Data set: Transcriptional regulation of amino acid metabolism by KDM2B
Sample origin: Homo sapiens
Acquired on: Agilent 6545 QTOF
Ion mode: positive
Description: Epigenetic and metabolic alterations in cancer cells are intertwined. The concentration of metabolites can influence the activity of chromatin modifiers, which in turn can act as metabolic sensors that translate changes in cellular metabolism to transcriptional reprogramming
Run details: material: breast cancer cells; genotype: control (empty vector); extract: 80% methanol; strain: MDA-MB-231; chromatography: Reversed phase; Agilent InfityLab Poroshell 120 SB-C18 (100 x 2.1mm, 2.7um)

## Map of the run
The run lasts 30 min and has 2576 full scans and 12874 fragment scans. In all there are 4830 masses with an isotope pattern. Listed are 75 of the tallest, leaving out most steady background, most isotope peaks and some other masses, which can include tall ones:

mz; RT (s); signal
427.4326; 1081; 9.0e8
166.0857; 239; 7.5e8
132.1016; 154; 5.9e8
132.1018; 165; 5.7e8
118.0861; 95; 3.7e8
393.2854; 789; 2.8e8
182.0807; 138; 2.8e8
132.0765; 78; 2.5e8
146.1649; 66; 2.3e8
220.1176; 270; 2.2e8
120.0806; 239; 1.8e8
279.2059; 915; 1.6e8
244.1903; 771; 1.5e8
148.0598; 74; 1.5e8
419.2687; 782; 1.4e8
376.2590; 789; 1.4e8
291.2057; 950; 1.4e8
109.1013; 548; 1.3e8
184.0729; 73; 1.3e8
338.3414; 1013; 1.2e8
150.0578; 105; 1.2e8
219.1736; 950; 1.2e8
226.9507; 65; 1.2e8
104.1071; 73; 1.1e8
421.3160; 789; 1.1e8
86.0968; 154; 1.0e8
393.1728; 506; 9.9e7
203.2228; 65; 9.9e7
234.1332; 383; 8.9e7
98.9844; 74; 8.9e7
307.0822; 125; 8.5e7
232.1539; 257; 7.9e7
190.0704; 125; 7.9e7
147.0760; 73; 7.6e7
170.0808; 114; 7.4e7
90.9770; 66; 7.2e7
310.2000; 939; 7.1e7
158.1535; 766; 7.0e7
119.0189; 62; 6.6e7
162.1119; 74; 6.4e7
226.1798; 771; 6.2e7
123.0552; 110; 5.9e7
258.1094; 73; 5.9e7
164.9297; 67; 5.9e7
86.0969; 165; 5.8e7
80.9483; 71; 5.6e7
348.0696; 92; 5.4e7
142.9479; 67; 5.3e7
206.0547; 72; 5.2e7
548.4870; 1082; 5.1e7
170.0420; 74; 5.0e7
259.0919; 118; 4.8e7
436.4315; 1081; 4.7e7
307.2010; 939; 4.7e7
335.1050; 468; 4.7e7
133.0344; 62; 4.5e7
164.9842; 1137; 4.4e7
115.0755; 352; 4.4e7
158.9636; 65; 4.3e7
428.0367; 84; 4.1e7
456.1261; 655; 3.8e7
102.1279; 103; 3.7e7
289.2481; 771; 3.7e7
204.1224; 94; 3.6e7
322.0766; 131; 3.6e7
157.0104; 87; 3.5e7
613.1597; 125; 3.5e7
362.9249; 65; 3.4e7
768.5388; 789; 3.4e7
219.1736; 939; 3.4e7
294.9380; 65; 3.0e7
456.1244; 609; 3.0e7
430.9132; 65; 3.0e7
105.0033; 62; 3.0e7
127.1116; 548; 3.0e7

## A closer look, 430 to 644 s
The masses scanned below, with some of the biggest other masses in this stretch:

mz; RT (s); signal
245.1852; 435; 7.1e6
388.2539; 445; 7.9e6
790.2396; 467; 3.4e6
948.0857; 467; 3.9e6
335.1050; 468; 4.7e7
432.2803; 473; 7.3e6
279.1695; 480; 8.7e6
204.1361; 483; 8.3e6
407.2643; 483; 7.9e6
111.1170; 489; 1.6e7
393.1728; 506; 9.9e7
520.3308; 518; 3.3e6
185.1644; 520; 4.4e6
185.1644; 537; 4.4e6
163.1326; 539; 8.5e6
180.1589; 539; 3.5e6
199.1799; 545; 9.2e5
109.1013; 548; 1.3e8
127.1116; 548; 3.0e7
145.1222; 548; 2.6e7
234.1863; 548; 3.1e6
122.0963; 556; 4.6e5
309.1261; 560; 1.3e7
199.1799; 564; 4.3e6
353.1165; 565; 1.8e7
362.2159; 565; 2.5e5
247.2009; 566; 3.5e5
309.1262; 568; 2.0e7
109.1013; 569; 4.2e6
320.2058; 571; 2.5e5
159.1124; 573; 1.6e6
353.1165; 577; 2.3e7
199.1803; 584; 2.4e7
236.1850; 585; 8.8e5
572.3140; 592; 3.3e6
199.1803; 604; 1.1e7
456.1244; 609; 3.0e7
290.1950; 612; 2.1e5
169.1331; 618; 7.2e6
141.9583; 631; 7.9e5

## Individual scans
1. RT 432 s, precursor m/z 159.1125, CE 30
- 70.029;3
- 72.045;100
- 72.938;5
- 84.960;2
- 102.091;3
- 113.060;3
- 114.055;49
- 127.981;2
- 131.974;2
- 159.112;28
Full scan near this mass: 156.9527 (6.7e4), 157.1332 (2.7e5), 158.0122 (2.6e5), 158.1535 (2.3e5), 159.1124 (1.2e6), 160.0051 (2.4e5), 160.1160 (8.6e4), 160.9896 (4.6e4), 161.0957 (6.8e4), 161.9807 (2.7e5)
Tentatively N,N-dimethylmorpholine-4-carboxamide, CN(C)C(=O)N1CCOCC1 or a related isomer (C7H14N2O2, [M+H]+). Estimated probability 0.51.
Peak formulas, by exact mass:
- 72.045 C3H6NO+ (C4H9NO lost)
- 114.055 C5H8NO2+ (C2H7N lost)
- 159.112 precursor
Ranked candidates for C7H14N2O2 [M+H]+:
- N,N-dimethylmorpholine-4-carboxamide, CN(C)C(=O)N1CCOCC1 0.40
- none of these 0.60

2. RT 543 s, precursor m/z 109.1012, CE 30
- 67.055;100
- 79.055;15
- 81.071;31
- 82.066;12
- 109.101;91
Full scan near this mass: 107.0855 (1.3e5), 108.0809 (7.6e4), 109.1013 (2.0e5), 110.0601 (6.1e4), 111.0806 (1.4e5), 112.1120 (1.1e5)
Ion formula C8H13+; adduct and structure open. Estimated probability 1.00.
Peak formulas, by exact mass:
- 67.055 C5H7+ (C3H6 lost)
- 79.055 C6H7+ (C2H6 lost)
- 81.071 C6H9+ (C2H4 lost)
- 109.101 precursor

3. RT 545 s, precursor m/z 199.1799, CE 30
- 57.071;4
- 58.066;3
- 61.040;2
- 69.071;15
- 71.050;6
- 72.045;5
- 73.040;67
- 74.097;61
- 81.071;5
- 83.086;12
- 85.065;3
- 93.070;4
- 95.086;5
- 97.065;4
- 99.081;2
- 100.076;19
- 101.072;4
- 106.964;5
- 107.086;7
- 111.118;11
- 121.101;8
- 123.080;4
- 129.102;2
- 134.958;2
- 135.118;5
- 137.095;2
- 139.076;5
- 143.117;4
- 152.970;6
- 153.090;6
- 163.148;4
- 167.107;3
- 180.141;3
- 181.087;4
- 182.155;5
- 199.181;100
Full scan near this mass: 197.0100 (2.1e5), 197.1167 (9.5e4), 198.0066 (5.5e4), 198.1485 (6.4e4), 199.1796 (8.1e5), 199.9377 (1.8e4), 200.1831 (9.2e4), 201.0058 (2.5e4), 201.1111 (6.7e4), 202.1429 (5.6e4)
Ion C11H23N2O+, likely [M+H]+ of C11H22N2O; structure open. Estimated probability 0.91.
Peak formulas, by exact mass:
- 57.071 C4H9+ (C7H14N2O lost)
- 58.066 C3H8N+ (C8H15NO lost)
- 69.071 C5H9+ (C6H14N2O lost)
- 71.050 C4H7O+ (C7H16N2 lost)
- 72.045 C3H6NO+ (C8H17N lost)
- 73.040 C2H5N2O+ (C9H18 lost)
- 74.097 C4H12N+ (C7H11NO lost)
- 81.071 C6H9+ (C5H14N2O lost)
- 83.086 C6H11+ (C5H12N2O lost)
- 85.065 C5H9O+ (C6H14N2 lost)
- 93.070 C7H9+
- 95.086 C7H11+ (C4H12N2O lost)
- 97.065 C6H9O+ (C5H14N2 lost)
- 100.076 C5H10NO+ (C6H13N lost)
- 101.072 C4H9N2O+ (C7H14 lost)
- 107.086 C8H11+
- 111.118 C8H15+ (C3H8N2O lost)
- 121.101 C9H13+
- 135.118 C10H15+
- 143.117 C7H15N2O+ (C4H8 lost)
- 182.155 C11H20NO+ (NH3 lost)
- 199.181 precursor
Ranked candidates for C11H22N2O [M+H]+:
- 3-cyclohexyl-1,1-diethylurea, CCN(CC)C(=O)NC1CCCCC1 0.10
- none of these 0.90

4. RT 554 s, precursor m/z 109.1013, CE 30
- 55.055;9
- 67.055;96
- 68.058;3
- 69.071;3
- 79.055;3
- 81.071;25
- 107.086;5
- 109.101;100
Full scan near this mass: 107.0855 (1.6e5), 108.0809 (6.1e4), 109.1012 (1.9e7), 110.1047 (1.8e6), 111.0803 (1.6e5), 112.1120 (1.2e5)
Ion formula C8H13+; adduct and structure open. Estimated probability 1.00.
Peak formulas, by exact mass:
- 55.055 C4H7+ (C4H6 lost)
- 67.055 C5H7+ (C3H6 lost)
- 81.071 C6H9+ (C2H4 lost)
- 109.101 precursor

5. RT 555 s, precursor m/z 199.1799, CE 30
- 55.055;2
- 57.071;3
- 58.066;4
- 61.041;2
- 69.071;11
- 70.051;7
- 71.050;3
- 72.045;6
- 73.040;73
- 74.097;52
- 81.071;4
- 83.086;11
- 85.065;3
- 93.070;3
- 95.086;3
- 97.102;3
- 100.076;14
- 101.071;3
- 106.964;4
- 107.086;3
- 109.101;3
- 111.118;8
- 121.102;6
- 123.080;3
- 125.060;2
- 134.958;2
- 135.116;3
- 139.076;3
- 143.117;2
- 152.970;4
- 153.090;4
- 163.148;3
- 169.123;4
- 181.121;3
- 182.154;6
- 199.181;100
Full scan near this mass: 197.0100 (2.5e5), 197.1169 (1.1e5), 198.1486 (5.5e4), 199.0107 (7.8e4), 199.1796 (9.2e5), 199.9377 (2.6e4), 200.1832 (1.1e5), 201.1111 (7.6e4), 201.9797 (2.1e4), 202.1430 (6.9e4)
Ion C11H23N2O+, likely [M+H]+ of C11H22N2O; structure open. Estimated probability 0.90.
Peak formulas, by exact mass:
- 57.071 C4H9+ (C7H14N2O lost)
- 58.066 C3H8N+ (C8H15NO lost)
- 69.071 C5H9+ (C6H14N2O lost)
- 72.045 C3H6NO+ (C8H17N lost)
- 73.040 C2H5N2O+ (C9H18 lost)
- 74.097 C4H12N+ (C7H11NO lost)
- 81.071 C6H9+ (C5H14N2O lost)
- 83.086 C6H11+ (C5H12N2O lost)
- 95.086 C7H11+ (C4H12N2O lost)
- 97.102 C7H13+ (C4H10N2O lost)
- 100.076 C5H10NO+ (C6H13N lost)
- 101.071 C4H9N2O+ (C7H14 lost)
- 107.086 C8H11+
- 109.101 C8H13+ (C3H10N2O lost)
- 111.118 C8H15+ (C3H8N2O lost)
- 121.102 C9H13+
- 182.154 C11H20NO+ (NH3 lost)
- 199.181 precursor
Ranked candidates for C11H22N2O [M+H]+:
- 3-cyclohexyl-1,1-diethylurea, CCN(CC)C(=O)NC1CCCCC1 0.10
- none of these 0.90

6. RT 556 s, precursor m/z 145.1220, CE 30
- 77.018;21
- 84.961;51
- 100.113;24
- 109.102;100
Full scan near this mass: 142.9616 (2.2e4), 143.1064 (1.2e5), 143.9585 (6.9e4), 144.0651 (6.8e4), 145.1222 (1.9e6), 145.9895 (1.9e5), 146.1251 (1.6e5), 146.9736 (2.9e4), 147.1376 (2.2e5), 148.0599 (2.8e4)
Ion C8H17O2+, likely [M+H]+ of C8H16O2; structure open. Estimated probability 0.92.
Peak formulas, by exact mass:
- 109.102 C8H13+ (2 H2O lost)

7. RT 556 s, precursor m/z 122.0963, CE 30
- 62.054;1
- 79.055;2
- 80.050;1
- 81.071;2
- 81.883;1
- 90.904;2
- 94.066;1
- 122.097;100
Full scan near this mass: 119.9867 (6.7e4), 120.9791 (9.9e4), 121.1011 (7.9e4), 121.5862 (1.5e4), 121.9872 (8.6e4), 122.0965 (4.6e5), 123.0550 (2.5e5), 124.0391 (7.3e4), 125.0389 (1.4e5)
Ion formula C8H12N+; adduct and structure open. Estimated probability 0.95.
Peak formulas, by exact mass:
- 79.055 C6H7+ (C2H5N lost)
- 80.050 C5H6N+ (C3H6 lost)
- 81.071 C6H9+ (C2H3N lost)
- 94.066 C6H8N+ (C2H4 lost)
- 122.097 precursor

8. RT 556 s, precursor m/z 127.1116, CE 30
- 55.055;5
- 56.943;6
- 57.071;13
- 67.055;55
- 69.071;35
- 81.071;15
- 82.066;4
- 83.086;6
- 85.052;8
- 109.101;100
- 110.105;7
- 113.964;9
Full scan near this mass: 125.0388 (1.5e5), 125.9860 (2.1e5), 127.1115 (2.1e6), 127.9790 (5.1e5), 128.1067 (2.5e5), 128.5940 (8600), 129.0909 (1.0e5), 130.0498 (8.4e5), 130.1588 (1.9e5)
Ion C8H15O+, likely [M+H]+ of C8H14O; structure open. Estimated probability 0.96. Class: Organooxygen compounds.
Peak formulas, by exact mass:
- 55.055 C4H7+ (C4H8O lost)
- 57.071 C4H9+ (C4H6O lost)
- 67.055 C5H7+ (C3H8O lost)
- 69.071 C5H9+ (C3H6O lost)
- 81.071 C6H9+ (C2H6O lost)
- 83.086 C6H11+ (C2H4O lost)
- 109.101 C8H13+ (H2O lost)
Ranked candidates for C8H14O [M+H]+:
- sulcatone, CC(=O)CCC=C(C)C 0.44
- 5-Octen-2-one, CCC=CCCC(C)=O 0.05
- 3,5-dimethylcyclohexanone, CC1CC(=O)CC(C)C1 0.04
- 5-Methyl-5-hepten-2-one, CC=C(C)CCC(C)=O 0.03
- none of these 0.44

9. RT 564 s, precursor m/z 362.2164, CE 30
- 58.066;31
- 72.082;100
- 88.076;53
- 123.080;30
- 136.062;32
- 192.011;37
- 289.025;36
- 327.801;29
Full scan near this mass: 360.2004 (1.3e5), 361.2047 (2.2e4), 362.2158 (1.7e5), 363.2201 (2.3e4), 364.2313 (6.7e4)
Ion formula C17H32NO7+; adduct and structure open. This ion alone may not settle the call. Estimated probability 0.91.
Peak formulas, by exact mass:
- 58.066 C3H8N+
- 72.082 C4H10N+
- 88.076 C4H10NO+
- 123.080 C8H11O+

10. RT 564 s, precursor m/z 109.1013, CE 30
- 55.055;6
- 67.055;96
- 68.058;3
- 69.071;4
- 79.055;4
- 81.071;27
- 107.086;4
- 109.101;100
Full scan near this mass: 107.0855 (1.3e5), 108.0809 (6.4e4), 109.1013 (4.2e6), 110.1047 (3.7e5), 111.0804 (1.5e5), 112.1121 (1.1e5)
Ion formula C8H13+; adduct and structure open. Estimated probability 1.00.
Peak formulas, by exact mass:
- 55.055 C4H7+ (C4H6 lost)
- 67.055 C5H7+ (C3H6 lost)
- 79.055 C6H7+ (C2H6 lost)
- 81.071 C6H9+ (C2H4 lost)
- 109.101 precursor

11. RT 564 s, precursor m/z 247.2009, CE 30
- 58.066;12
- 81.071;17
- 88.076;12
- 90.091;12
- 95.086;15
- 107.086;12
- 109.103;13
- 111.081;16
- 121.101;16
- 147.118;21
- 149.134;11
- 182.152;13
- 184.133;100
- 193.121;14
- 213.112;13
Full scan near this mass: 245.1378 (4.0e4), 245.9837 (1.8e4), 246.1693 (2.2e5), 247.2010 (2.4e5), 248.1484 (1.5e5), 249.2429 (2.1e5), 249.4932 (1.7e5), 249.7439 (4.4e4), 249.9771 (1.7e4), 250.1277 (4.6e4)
Ion formula C12H27N2O3+; adduct and structure open. This ion alone may not settle the call. Estimated probability 0.90.
Peak formulas, by exact mass:
- 58.066 C3H8N+ (C9H19NO3 lost)
- 81.071 C6H9+
- 88.076 C4H10NO+ (C8H17NO2 lost)
- 90.091 C4H12NO+ (C8H15NO2 lost)
- 95.086 C7H11+
- 107.086 C8H11+
- 109.103 C8H13+
- 111.081 C7H11O+
- 121.101 C9H13+
- 147.118 C11H15+
- 149.134 C11H17+
- 184.133 C10H18NO2+

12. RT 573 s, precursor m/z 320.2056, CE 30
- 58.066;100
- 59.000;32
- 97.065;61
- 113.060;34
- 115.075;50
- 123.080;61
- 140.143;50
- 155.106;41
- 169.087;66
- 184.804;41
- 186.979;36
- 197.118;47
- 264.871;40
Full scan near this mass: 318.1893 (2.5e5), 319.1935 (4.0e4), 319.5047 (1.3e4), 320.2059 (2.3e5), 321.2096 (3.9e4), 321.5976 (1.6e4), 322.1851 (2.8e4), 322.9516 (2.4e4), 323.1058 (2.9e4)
Best ion formula, uncertain: C15H30NO6+. This ion alone may not settle the call. Estimated probability 0.78.
Peak formulas, by exact mass:
- 58.066 C3H8N+
- 97.065 C6H9O+
- 113.060 C6H9O2+
- 115.075 C6H11O2+
- 123.080 C8H11O+
- 169.087 C9H13O3+

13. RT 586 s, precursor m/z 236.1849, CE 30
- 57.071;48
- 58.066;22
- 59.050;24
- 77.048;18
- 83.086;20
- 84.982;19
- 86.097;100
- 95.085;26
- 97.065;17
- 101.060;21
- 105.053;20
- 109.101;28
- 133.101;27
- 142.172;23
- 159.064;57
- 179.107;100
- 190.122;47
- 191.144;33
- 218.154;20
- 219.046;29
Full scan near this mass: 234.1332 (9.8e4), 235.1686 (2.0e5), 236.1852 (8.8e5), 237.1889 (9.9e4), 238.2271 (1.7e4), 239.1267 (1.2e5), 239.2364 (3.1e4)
Ion formula C11H26NO4+; adduct and structure open. Estimated probability 0.95.
Peak formulas, by exact mass:
- 57.071 C4H9+ (C7H17NO4 lost)
- 59.050 C3H7O+ (C8H19NO3 lost)
- 83.086 C6H11+
- 95.085 C7H11+
- 97.065 C6H9O+
- 101.060 C5H9O2+
- 109.101 C8H13+
- 133.101 C10H13+

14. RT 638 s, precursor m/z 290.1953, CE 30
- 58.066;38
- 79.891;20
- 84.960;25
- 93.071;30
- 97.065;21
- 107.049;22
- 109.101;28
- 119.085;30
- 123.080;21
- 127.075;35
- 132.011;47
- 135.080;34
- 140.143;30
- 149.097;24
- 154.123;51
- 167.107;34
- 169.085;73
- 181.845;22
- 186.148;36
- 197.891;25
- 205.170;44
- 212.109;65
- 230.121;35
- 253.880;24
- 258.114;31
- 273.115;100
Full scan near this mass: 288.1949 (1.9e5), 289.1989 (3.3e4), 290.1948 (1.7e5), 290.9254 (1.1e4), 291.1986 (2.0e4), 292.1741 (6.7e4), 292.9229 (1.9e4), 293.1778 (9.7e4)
Best ion formula, uncertain: C14H28NO5+. This spectrum alone may not be enough to confirm it.

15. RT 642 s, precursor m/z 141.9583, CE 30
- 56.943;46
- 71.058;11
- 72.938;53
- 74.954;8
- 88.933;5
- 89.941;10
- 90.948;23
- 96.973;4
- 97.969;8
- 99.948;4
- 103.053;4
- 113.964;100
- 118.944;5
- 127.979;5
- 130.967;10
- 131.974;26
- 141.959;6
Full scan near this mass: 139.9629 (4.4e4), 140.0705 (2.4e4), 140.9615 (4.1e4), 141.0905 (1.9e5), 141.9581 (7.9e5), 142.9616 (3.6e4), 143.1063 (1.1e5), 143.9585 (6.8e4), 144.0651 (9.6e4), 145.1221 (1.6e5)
Likely inorganic or metal-containing ion. Estimated probability 0.80.

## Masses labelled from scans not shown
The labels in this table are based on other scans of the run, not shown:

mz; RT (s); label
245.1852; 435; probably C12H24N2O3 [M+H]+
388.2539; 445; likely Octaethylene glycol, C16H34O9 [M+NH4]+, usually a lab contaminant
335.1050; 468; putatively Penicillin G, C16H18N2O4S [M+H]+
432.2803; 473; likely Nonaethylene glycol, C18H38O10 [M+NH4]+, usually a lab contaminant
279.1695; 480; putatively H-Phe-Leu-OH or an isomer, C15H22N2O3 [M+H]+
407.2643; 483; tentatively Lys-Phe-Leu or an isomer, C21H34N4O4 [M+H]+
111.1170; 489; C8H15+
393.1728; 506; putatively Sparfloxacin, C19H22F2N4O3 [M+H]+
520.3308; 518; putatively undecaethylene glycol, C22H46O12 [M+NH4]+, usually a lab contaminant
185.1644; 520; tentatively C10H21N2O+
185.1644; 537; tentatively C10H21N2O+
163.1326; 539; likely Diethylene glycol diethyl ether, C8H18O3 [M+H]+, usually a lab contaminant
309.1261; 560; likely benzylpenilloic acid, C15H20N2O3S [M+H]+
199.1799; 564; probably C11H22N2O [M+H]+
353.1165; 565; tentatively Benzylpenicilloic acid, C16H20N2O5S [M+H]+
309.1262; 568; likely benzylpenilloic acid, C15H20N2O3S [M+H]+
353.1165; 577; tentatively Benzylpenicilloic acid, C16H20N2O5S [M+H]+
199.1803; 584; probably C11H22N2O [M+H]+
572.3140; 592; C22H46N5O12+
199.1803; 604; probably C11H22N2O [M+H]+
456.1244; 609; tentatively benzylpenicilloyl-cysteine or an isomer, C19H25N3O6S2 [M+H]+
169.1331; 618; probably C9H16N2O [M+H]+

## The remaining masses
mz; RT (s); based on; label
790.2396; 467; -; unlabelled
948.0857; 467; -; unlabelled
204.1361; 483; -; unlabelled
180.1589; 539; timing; probably [M+NH4]+ of the molecule that gives 163.1326 (likely Diethylene glycol diethyl ether), usually a lab contaminant
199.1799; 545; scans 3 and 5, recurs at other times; probably C11H22N2O [M+H]+ (perhaps background, or a peak's tail)
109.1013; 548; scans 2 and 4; C8H13+
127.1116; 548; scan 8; probably C8H14O [M+H]+
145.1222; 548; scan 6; probably C8H16O2 [M+H]+
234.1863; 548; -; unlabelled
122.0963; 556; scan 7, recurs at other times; C8H12N+ (perhaps background, or a peak's tail)
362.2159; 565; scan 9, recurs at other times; probably C17H32NO7+ (perhaps background, or a peak's tail)
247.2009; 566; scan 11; probably C12H27N2O3+
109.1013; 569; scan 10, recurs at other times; C8H13+ (perhaps background, or a peak's tail)
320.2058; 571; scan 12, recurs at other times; tentatively C15H30NO6+ (perhaps background, or a peak's tail)
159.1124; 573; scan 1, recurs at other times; tentatively N,N-dimethylmorpholine-4-carboxamide or an isomer, C7H14N2O2 [M+H]+ (perhaps background, or a peak's tail)
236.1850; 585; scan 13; C11H26NO4+
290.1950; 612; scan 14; tentatively C14H28NO5+
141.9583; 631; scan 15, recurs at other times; probably an inorganic or metal-containing ion (perhaps background, or a peak's tail)

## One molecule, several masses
- At 539 s, 2 masses probably come from one molecule, likely Diethylene glycol diethyl ether (C8H18O3), usually a lab contaminant: 163.1326 [M+H]+ and 180.1589 [M+NH4]+.